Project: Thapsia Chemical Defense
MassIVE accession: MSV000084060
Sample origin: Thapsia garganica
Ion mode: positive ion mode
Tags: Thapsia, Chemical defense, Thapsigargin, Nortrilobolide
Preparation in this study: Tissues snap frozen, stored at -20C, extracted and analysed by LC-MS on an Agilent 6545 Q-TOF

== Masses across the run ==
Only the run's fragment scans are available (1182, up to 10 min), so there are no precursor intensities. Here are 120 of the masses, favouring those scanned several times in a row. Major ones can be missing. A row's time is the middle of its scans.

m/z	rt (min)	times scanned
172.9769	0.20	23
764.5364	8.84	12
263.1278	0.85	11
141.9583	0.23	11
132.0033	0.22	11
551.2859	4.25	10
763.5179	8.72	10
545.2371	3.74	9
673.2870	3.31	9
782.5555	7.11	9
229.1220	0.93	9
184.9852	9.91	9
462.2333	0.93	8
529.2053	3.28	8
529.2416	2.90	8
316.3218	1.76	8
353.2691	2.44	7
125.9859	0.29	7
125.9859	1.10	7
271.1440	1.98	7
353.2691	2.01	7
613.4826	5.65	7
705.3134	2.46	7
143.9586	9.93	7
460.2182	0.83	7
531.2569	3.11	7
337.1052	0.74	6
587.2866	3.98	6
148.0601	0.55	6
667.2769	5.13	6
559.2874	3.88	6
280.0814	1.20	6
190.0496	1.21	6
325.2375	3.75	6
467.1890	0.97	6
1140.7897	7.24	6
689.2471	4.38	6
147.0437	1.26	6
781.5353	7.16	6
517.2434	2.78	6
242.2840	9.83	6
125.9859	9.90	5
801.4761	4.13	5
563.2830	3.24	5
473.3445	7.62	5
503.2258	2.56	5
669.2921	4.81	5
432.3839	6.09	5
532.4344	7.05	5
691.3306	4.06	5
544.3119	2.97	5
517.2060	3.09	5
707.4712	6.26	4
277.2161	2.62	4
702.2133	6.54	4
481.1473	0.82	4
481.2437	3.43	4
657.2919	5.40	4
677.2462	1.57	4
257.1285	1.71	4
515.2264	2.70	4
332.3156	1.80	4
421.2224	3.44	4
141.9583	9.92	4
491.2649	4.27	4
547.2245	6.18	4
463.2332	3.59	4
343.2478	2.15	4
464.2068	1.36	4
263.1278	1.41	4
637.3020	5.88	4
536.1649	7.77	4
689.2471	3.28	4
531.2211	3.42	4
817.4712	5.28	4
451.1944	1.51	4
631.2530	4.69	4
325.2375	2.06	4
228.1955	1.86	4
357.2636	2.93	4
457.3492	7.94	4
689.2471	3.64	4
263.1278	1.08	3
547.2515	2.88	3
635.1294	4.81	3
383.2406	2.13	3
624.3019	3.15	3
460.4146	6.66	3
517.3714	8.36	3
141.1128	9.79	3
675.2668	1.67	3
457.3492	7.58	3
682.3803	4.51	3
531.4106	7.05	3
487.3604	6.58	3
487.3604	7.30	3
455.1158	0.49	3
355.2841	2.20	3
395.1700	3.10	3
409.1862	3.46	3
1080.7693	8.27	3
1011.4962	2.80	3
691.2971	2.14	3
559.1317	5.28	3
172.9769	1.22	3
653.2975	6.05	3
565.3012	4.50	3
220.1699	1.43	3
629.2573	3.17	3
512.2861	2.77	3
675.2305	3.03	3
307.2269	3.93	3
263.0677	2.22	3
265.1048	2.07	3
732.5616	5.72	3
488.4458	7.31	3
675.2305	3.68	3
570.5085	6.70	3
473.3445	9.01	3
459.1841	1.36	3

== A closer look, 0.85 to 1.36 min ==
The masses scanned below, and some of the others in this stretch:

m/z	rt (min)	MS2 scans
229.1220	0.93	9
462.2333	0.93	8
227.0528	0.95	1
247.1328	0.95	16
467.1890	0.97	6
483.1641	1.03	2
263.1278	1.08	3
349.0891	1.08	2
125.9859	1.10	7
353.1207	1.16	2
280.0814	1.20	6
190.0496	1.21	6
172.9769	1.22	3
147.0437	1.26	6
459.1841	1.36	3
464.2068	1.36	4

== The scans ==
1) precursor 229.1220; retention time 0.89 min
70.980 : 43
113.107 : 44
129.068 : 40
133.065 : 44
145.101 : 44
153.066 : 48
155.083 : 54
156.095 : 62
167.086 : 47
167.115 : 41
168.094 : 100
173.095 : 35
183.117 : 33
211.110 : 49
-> The ion is C15H17O2+.

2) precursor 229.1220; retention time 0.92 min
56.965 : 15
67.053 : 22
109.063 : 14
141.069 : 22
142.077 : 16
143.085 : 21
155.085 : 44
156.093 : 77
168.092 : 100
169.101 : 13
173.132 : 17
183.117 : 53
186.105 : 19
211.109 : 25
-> The ion is C15H17O2+. (p = 1.00).
Peak formulas, by exact mass:
  109.063 C7H9O+ (loss of C8H8O)
  141.069 C11H9+ (loss of C4H8O2)
  142.077 C11H10+•
  143.085 C11H11+ (loss of C4H6O2)
  155.085 C12H11+ (loss of C3H6O2)
  156.093 C12H12+•
  168.092 C13H12+•
  169.101 C13H13+ (loss of C2H4O2)
  173.132 C13H17+ (loss of C2O2)
  183.117 C14H15+ (loss of CH2O2)
  211.109 C15H15O+ (loss of H2O)

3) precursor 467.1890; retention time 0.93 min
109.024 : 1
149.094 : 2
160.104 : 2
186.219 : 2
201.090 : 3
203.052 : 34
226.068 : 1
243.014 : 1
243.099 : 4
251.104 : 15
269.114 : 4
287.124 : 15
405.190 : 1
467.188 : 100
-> Likely formula C21H32O10 ([M+Na]+, ion C21H32NaO10+). (p = 0.94).
Peak formulas, by exact mass:
  149.094 C10H13O+
  201.090 C13H13O2+
  203.052 C6H12NaO6+
  269.114 C15H18NaO3+ (loss of C6H14O7)
  287.124 C15H20NaO4+ (loss of C6H12O6)
  467.188 precursor

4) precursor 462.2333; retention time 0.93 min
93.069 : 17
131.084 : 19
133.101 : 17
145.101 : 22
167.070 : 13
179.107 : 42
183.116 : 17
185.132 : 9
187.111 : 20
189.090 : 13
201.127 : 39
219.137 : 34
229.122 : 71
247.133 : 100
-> Elutes with scan 3, and the two masses fit one molecule, C21H32O10, as [M+Na]+ there and [M+NH4]+ here. The ion is then C21H36NO10+.
Peak formulas, by exact mass:
  93.069 C7H9+
  131.084 C10H11+
  133.101 C10H13+
  145.101 C11H13+
  167.070 C9H11O3+
  179.107 C11H15O2+
  183.116 C14H15+
  185.132 C14H17+
  187.111 C13H15O+
  189.090 C12H13O2+
  201.127 C14H17O+
  219.137 C14H19O2+
  229.122 C15H17O2+
  247.133 C15H19O3+

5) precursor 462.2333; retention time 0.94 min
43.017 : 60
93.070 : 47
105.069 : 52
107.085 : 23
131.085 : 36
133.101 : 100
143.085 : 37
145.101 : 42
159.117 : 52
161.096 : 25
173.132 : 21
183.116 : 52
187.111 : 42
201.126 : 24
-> Comes out with scan 3, and the two masses fit one molecule, C21H32O10, as [M+Na]+ there and [M+NH4]+ here. The ion is then C21H36NO10+.
Peak formulas, by exact mass:
  43.017 C2H3O+
  93.070 C7H9+
  105.069 C8H9+
  107.085 C8H11+
  131.085 C10H11+
  133.101 C10H13+
  143.085 C11H11+
  145.101 C11H13+
  159.117 C12H15+
  161.096 C11H13O+
  173.132 C13H17+
  183.116 C14H15+
  187.111 C13H15O+
  201.126 C14H17O+

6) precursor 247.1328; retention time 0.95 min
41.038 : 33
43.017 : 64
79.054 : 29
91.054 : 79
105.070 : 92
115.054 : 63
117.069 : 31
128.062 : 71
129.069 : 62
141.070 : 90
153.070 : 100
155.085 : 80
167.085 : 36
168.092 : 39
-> The ion is C15H19O3+. (p = 1.00).
Peak formulas, by exact mass:
  41.038 C3H5+
  43.017 C2H3O+
  79.054 C6H7+ (loss of C9H12O3)
  91.054 C7H7+ (loss of C8H12O3)
  105.070 C8H9+ (loss of C7H10O3)
  115.054 C9H7+ (loss of C6H12O3)
  117.069 C9H9+ (loss of C6H10O3)
  128.062 C10H8+•
  129.069 C10H9+ (loss of C5H10O3)
  141.070 C11H9+ (loss of C4H10O3)
  153.070 C12H9+
  155.085 C12H11+ (loss of C3H8O3)
  167.085 C13H11+
  168.092 C13H12+•

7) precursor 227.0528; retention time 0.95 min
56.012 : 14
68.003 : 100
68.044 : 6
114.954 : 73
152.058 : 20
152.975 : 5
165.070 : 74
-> Ion formula probably C8H12NaO6+. A better scan would help confirm this. Some main peaks are unassigned, so the spectrum may be mixed.

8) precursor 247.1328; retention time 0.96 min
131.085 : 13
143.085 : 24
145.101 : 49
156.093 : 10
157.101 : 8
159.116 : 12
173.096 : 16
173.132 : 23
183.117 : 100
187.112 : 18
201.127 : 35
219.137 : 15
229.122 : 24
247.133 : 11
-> The ion is C15H19O3+. (p = 1.00).
Peak formulas, by exact mass:
  131.085 C10H11+ (loss of C5H8O3)
  143.085 C11H11+ (loss of C4H8O3)
  145.101 C11H13+ (loss of C4H6O3)
  156.093 C12H12+•
  157.101 C12H13+ (loss of C3H6O3)
  159.116 C12H15+ (loss of C3H4O3)
  173.096 C12H13O+ (loss of C3H6O2)
  173.132 C13H17+ (loss of C2H2O3)
  183.117 C14H15+ (loss of CH2O2 + H2O)
  187.112 C13H15O+ (loss of C2H4O2)
  201.127 C14H17O+ (loss of CH2O2)
  219.137 C14H19O2+ (loss of CO)
  229.122 C15H17O2+ (loss of H2O)
  247.133 precursor

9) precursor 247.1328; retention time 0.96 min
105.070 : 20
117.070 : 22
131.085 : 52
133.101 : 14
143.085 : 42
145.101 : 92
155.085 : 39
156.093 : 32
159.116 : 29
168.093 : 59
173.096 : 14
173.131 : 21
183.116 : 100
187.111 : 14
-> The ion is C15H19O3+. (p = 1.00).
Peak formulas, by exact mass:
  105.070 C8H9+ (loss of C7H10O3)
  117.070 C9H9+ (loss of C6H10O3)
  131.085 C10H11+ (loss of C5H8O3)
  133.101 C10H13+ (loss of C5H6O3)
  143.085 C11H11+ (loss of C4H8O3)
  145.101 C11H13+ (loss of C4H6O3)
  155.085 C12H11+ (loss of C3H8O3)
  156.093 C12H12+•
  159.116 C12H15+ (loss of C3H4O3)
  168.093 C13H12+•
  173.096 C12H13O+ (loss of C3H6O2)
  173.131 C13H17+ (loss of C2H2O3)
  183.116 C14H15+ (loss of CH2O2 + H2O)
  187.111 C13H15O+ (loss of C2H4O2)

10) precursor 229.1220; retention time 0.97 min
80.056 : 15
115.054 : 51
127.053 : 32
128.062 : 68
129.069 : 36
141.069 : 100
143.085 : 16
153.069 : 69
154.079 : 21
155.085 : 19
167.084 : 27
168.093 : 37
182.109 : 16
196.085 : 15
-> The ion is C15H17O2+. (p = 1.00).
Peak formulas, by exact mass:
  115.054 C9H7+ (loss of C6H10O2)
  127.053 C10H7+ (loss of C5H10O2)
  128.062 C10H8+•
  129.069 C10H9+ (loss of C5H8O2)
  141.069 C11H9+ (loss of C4H8O2)
  143.085 C11H11+ (loss of C4H6O2)
  153.069 C12H9+ (loss of C3H8O2)
  155.085 C12H11+ (loss of C3H6O2)
  167.084 C13H11+ (loss of C2H6O2)
  168.093 C13H12+•
  182.109 C14H14+•

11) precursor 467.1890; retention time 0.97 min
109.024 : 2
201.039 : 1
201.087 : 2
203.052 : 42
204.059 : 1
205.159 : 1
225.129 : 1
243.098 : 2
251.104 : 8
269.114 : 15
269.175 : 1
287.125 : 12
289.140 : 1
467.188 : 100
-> Likely formula C21H32O10 ([M+Na]+, ion C21H32NaO10+). (p = 0.85).
Peak formulas, by exact mass:
  201.087 C11H14NaO2+
  203.052 C6H12NaO6+
  243.098 C13H16NaO3+
  269.114 C15H18NaO3+ (loss of C6H14O7)
  287.125 C15H20NaO4+ (loss of C6H12O6)
  467.188 precursor

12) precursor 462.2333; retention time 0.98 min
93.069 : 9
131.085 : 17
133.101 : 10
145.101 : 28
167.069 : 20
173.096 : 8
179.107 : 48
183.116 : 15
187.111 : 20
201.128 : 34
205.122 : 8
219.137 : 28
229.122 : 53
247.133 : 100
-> Comes out with scan 3, and the two masses fit one molecule, C21H32O10, as [M+Na]+ there and [M+NH4]+ here. That would make the ion C21H36NO10+.
Peak formulas, by exact mass:
  93.069 C7H9+
  131.085 C10H11+
  133.101 C10H13+
  145.101 C11H13+
  167.069 C9H11O3+
  173.096 C12H13O+
  179.107 C11H15O2+
  183.116 C14H15+
  187.111 C13H15O+
  201.128 C14H17O+
  205.122 C13H17O2+
  219.137 C14H19O2+
  229.122 C15H17O2+
  247.133 C15H19O3+

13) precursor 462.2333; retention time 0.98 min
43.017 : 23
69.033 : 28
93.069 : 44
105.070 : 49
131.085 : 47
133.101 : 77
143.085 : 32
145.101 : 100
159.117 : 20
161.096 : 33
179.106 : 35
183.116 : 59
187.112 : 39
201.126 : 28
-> Comes out with scan 3, and the two masses fit one molecule, C21H32O10, as [M+Na]+ there and [M+NH4]+ here. That would make the ion C21H36NO10+.
Peak formulas, by exact mass:
  43.017 C2H3O+
  69.033 C4H5O+
  93.069 C7H9+
  105.070 C8H9+
  131.085 C10H11+
  133.101 C10H13+
  143.085 C11H11+
  145.101 C11H13+
  159.117 C12H15+
  161.096 C11H13O+
  179.106 C11H15O2+
  183.116 C14H15+
  187.112 C13H15O+
  201.126 C14H17O+

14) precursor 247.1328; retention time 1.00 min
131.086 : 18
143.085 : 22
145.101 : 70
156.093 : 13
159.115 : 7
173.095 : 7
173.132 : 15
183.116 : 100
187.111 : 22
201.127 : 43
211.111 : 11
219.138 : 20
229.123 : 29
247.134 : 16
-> The ion is C15H19O3+. (p = 1.00).
Peak formulas, by exact mass:
  131.086 C10H11+ (loss of C5H8O3)
  143.085 C11H11+ (loss of C4H8O3)
  145.101 C11H13+ (loss of C4H6O3)
  156.093 C12H12+•
  159.115 C12H15+ (loss of C3H4O3)
  173.095 C12H13O+ (loss of C3H6O2)
  173.132 C13H17+ (loss of C2H2O3)
  183.116 C14H15+ (loss of CH2O2 + H2O)
  187.111 C13H15O+ (loss of C2H4O2)
  201.127 C14H17O+ (loss of CH2O2)
  211.111 C15H15O+ (loss of 2 H2O)
  219.138 C14H19O2+ (loss of CO)
  229.123 C15H17O2+ (loss of H2O)
  247.134 precursor

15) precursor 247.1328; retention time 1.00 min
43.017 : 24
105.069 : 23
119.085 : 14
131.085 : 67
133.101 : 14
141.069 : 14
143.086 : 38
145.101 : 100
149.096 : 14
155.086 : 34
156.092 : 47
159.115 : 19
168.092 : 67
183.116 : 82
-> The ion is C15H19O3+. (p = 1.00).
Peak formulas, by exact mass:
  43.017 C2H3O+
  105.069 C8H9+ (loss of C7H10O3)
  119.085 C9H11+ (loss of C6H8O3)
  131.085 C10H11+ (loss of C5H8O3)
  133.101 C10H13+ (loss of C5H6O3)
  141.069 C11H9+ (loss of C4H10O3)
  143.086 C11H11+ (loss of C4H8O3)
  145.101 C11H13+ (loss of C4H6O3)
  149.096 C10H13O+ (loss of C5H6O2)
  155.086 C12H11+ (loss of C3H8O3)
  156.092 C12H12+•
  159.115 C12H15+ (loss of C3H4O3)
  168.092 C13H12+•
  183.116 C14H15+ (loss of CH2O2 + H2O)

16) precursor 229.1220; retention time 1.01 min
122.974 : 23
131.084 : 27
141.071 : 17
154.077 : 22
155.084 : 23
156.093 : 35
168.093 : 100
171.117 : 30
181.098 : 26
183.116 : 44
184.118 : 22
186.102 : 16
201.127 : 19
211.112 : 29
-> The ion is C15H17O2+. (p = 1.00).
Peak formulas, by exact mass:
  131.084 C10H11+ (loss of C5H6O2)
  154.077 C12H10+•
  155.084 C12H11+ (loss of C3H6O2)
  156.093 C12H12+•
  168.093 C13H12+•
  171.117 C13H15+ (loss of C2H2O2)
  183.116 C14H15+ (loss of CH2O2)
  186.102 C13H14O+•
  201.127 C14H17O+ (loss of CO)
  211.112 C15H15O+ (loss of H2O)

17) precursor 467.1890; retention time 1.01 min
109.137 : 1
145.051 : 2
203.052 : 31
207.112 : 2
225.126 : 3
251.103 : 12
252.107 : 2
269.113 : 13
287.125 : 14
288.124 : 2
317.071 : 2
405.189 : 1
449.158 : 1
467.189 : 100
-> Likely formula C21H32O10 ([M+Na]+, ion C21H32NaO10+). (p = 0.94).
Peak formulas, by exact mass:
  203.052 C6H12NaO6+
  269.113 C15H18NaO3+ (loss of C6H14O7)
  287.125 C15H20NaO4+ (loss of C6H12O6)
  405.189 C20H30NaO7+ (loss of CH2O3)
  467.189 precursor

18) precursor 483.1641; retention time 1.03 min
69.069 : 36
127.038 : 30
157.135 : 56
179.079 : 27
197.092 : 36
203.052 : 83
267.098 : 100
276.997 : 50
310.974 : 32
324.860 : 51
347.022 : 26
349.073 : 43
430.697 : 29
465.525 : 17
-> Appears at about the same time as scan 3, and together they fit one molecule, C21H32O10, as [M+Na]+ there and [M+K]+ here. That would make the ion C21H32KO10+.

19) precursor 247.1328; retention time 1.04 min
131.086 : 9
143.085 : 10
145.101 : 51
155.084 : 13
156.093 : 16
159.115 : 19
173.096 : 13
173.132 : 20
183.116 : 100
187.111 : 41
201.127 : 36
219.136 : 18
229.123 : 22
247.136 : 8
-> The ion is C15H19O3+. (p = 1.00).
Peak formulas, by exact mass:
  131.086 C10H11+ (loss of C5H8O3)
  143.085 C11H11+ (loss of C4H8O3)
  145.101 C11H13+ (loss of C4H6O3)
  155.084 C12H11+ (loss of C3H8O3)
  156.093 C12H12+•
  173.096 C12H13O+ (loss of C3H6O2)
  173.132 C13H17+ (loss of C2H2O3)
  183.116 C14H15+ (loss of CH2O2 + H2O)
  187.111 C13H15O+ (loss of C2H4O2)
  201.127 C14H17O+ (loss of CH2O2)
  219.136 C14H19O2+ (loss of CO)
  229.123 C15H17O2+ (loss of H2O)

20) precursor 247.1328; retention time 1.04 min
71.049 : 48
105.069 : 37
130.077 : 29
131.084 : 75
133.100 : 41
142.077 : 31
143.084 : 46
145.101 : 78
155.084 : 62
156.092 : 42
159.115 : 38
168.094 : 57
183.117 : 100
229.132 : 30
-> The ion is C15H19O3+. (p = 1.00).
Peak formulas, by exact mass:
  71.049 C4H7O+ (loss of C11H12O2)
  105.069 C8H9+ (loss of C7H10O3)
  130.077 C10H10+•
  131.084 C10H11+ (loss of C5H8O3)
  133.100 C10H13+ (loss of C5H6O3)
  142.077 C11H10+•
  143.084 C11H11+ (loss of C4H8O3)
  145.101 C11H13+ (loss of C4H6O3)
  155.084 C12H11+ (loss of C3H8O3)
  156.092 C12H12+•
  159.115 C12H15+ (loss of C3H4O3)
  183.117 C14H15+ (loss of CH2O2 + H2O)

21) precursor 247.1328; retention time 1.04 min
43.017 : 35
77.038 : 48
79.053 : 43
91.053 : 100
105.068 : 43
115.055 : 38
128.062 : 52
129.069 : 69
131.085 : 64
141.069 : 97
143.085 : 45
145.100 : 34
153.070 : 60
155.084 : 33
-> The ion is C15H19O3+. (p = 1.00).
Peak formulas, by exact mass:
  43.017 C2H3O+
  77.038 C6H5+ (loss of C9H14O3)
  79.053 C6H7+ (loss of C9H12O3)
  91.053 C7H7+ (loss of C8H12O3)
  105.068 C8H9+ (loss of C7H10O3)
  115.055 C9H7+ (loss of C6H12O3)
  128.062 C10H8+•
  129.069 C10H9+ (loss of C5H10O3)
  131.085 C10H11+ (loss of C5H8O3)
  141.069 C11H9+ (loss of C4H10O3)
  143.085 C11H11+ (loss of C4H8O3)
  145.100 C11H13+ (loss of C4H6O3)
  153.070 C12H9+
  155.084 C12H11+ (loss of C3H8O3)

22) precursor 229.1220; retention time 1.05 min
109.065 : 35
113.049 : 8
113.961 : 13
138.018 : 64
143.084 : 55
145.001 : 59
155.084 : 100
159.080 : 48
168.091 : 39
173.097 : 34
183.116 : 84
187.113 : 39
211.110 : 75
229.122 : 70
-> The ion is C15H17O2+. (p = 0.99).
Peak formulas, by exact mass:
  109.065 C7H9O+ (loss of C8H8O)
  143.084 C11H11+ (loss of C4H6O2)
  155.084 C12H11+ (loss of C3H6O2)
  159.080 C11H11O+ (loss of C4H6O)
  168.091 C13H12+•
  173.097 C12H13O+ (loss of C3H4O)
  183.116 C14H15+ (loss of CH2O2)
  211.110 C15H15O+ (loss of H2O)
  229.122 precursor

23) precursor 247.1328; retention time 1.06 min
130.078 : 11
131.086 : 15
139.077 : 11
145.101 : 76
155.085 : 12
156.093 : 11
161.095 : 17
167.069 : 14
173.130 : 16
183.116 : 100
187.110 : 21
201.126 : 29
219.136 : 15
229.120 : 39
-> The ion is C15H19O3+. (p = 1.00).
Peak formulas, by exact mass:
  130.078 C10H10+•
  131.086 C10H11+ (loss of C5H8O3)
  145.101 C11H13+ (loss of C4H6O3)
  155.085 C12H11+ (loss of C3H8O3)
  156.093 C12H12+•
  161.095 C11H13O+ (loss of C4H6O2)
  167.069 C9H11O3+ (loss of C6H8)
  173.130 C13H17+ (loss of C2H2O3)
  183.116 C14H15+ (loss of CH2O2 + H2O)
  187.110 C13H15O+ (loss of C2H4O2)
  201.126 C14H17O+ (loss of CH2O2)
  219.136 C14H19O2+ (loss of CO)
  229.120 C15H17O2+ (loss of H2O)

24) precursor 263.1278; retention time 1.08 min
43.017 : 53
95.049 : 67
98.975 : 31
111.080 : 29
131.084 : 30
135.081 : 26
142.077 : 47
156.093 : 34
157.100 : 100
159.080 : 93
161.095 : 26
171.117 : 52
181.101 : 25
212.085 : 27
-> Likely formula C15H18O4 ([M+H]+, ion C15H19O4+). (p = 1.00).
Peak formulas, by exact mass:
  43.017 C2H3O+
  95.049 C6H7O+ (loss of C9H12O3)
  111.080 C7H11O+ (loss of C8H8O3)
  135.081 C9H11O+ (loss of C6H8O3)
  142.077 C11H10+•
  156.093 C12H12+•
  157.100 C12H13+ (loss of C3H6O4)
  159.080 C11H11O+ (loss of C4H8O3)
  161.095 C11H13O+ (loss of C4H6O3)
  171.117 C13H15+ (loss of C2H4O4)
  181.101 C14H13+
Possible structures for C15H18O4 [M+H]+ (probability):
  Helenalin, C=C1C(=O)OC2CC(C)C3C=CC(=O)C3(C)C(O)C12 (0.14)
  not listed (0.86)

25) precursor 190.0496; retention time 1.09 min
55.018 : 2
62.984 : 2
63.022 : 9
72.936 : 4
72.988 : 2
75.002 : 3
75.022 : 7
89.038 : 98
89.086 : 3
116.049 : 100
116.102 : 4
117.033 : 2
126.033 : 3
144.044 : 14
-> Kynurenic acid, C10H7NO3, [M+H]+, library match (level 2). SMILES O=C(O)c1cc(O)c2ccccc2n1.
Peak formulas, by exact mass:
  63.022 C5H3+ (loss of C5H5NO3)
  89.038 C7H5+ (loss of C3H3NO3)
  116.049 C8H6N+ (loss of C2H2O3)
  144.044 C9H6NO+ (loss of CH2O2)

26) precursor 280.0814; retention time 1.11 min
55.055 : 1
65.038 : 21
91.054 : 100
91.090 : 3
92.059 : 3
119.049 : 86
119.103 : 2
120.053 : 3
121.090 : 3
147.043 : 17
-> The ion is C13H14NO6+. (p = 0.99).
Peak formulas, by exact mass:
  65.038 C5H5+
  91.054 C7H7+ (loss of C6H7NO6)
  119.049 C8H7O+ (loss of C5H7NO5)
  147.043 C9H7O2+ (loss of C4H7NO4)

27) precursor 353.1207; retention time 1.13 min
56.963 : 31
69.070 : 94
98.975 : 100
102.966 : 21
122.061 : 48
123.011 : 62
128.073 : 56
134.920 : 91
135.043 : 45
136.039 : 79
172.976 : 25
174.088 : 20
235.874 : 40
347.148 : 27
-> Small ions: 69.070 C5H9+. No formula scored well. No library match.

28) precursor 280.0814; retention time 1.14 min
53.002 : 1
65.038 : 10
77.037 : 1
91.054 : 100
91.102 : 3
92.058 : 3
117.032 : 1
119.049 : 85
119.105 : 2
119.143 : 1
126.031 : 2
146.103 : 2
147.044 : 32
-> The ion is C13H14NO6+. (p = 0.99). Class: Carboxylic acids and derivatives.
Peak formulas, by exact mass:
  65.038 C5H5+
  91.054 C7H7+ (loss of C6H7NO6)
  119.049 C8H7O+ (loss of C5H7NO5)
  147.044 C9H7O2+ (loss of C4H7NO4)

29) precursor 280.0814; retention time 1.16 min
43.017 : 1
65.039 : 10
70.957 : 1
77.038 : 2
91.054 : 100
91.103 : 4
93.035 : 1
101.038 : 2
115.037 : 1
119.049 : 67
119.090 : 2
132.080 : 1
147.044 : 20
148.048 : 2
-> The ion is C13H14NO6+. (p = 0.99). Class: Carboxylic acids and derivatives.
Peak formulas, by exact mass:
  65.039 C5H5+
  91.054 C7H7+ (loss of C6H7NO6)
  119.049 C8H7O+ (loss of C5H7NO5)
  147.044 C9H7O2+ (loss of C4H7NO4)

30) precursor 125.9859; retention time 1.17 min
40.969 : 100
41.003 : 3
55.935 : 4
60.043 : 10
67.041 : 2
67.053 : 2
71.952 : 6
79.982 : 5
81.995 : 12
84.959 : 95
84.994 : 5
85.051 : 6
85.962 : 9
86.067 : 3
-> Likely inorganic or metal-containing ion. (p = 0.80)

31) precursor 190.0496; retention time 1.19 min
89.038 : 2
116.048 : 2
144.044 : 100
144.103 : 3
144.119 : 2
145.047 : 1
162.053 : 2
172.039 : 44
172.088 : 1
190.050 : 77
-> [M+H]+ of C10H7NO3, probably Kynurenic acid, O=C(O)c1cc(=O)c2ccccc2[nH]1. (p = 0.78).
Peak formulas, by exact mass:
  144.044 C9H6NO+ (loss of CH2O2)
  172.039 C10H6NO2+ (loss of H2O)
  190.050 precursor
Possible structures for C10H7NO3 [M+H]+ (probability):
  Kynurenic acid, O=C(O)c1cc(=O)c2ccccc2[nH]1 (0.78)
  8-hydroxy-2-quinolinecarboxylic acid, O=C(O)c1ccc2cccc(O)c2n1 (0.04)
  not listed (0.18)

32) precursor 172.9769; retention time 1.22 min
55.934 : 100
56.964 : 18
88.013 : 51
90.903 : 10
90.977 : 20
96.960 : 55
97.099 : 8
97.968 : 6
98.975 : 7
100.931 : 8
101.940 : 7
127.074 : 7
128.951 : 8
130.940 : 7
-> Likely inorganic or metal-containing ion. (p = 0.80)

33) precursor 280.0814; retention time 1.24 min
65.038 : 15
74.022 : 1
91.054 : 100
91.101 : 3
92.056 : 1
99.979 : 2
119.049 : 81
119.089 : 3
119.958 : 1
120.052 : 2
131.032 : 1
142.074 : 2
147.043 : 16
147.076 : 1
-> The ion is C13H14NO6+. (p = 0.99).
Peak formulas, by exact mass:
  65.038 C5H5+
  91.054 C7H7+ (loss of C6H7NO6)
  119.049 C8H7O+ (loss of C5H7NO5)
  147.043 C9H7O2+ (loss of C4H7NO4)

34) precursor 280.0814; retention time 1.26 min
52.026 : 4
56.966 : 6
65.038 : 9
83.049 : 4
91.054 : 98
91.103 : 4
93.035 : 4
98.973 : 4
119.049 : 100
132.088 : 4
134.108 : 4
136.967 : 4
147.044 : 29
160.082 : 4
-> The ion is C13H14NO6+. (p = 0.99).
Peak formulas, by exact mass:
  65.038 C5H5+
  83.049 C5H7O+ (loss of C8H7NO5)
  91.054 C7H7+ (loss of C6H7NO6)
  119.049 C8H7O+ (loss of C5H7NO5)
  147.044 C9H7O2+ (loss of C4H7NO4)

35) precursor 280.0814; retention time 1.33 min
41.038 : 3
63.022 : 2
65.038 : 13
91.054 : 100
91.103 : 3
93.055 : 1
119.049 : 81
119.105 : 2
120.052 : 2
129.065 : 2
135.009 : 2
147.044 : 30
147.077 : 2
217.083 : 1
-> The ion is C13H14NO6+. (p = 0.99).
Peak formulas, by exact mass:
  65.038 C5H5+
  91.054 C7H7+ (loss of C6H7NO6)
  119.049 C8H7O+ (loss of C5H7NO5)
  147.044 C9H7O2+ (loss of C4H7NO4)

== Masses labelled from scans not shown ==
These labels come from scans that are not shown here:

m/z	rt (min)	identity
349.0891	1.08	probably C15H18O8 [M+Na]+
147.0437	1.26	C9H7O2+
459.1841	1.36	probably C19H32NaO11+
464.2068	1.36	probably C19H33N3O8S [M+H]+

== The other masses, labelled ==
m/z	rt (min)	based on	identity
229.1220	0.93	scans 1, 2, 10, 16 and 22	probably C15H17O2+
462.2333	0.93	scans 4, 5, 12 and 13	probably C21H32O10 [M+NH4]+
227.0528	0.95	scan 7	tentatively C8H12NaO6+ (the spectrum may be mixed)
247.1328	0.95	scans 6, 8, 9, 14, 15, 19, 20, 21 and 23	C15H19O3+
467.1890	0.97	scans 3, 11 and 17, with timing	probably [M+Na]+ of the molecule that gives 462.2333 (C21H32O10)
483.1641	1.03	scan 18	tentatively C21H32KO10+
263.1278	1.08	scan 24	probably C15H18O4 [M+H]+
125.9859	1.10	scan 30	probably an inorganic or metal-containing ion
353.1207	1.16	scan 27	no label
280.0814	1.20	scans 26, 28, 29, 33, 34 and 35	C13H14NO6+
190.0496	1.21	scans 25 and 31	putatively Kynurenic acid, C10H7NO3 [M+H]+
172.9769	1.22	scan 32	probably an inorganic or metal-containing ion

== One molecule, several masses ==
- At 0.93 min, 2 masses probably come from one molecule, C21H32O10: 462.2333 [M+NH4]+ and 467.1890 [M+Na]+.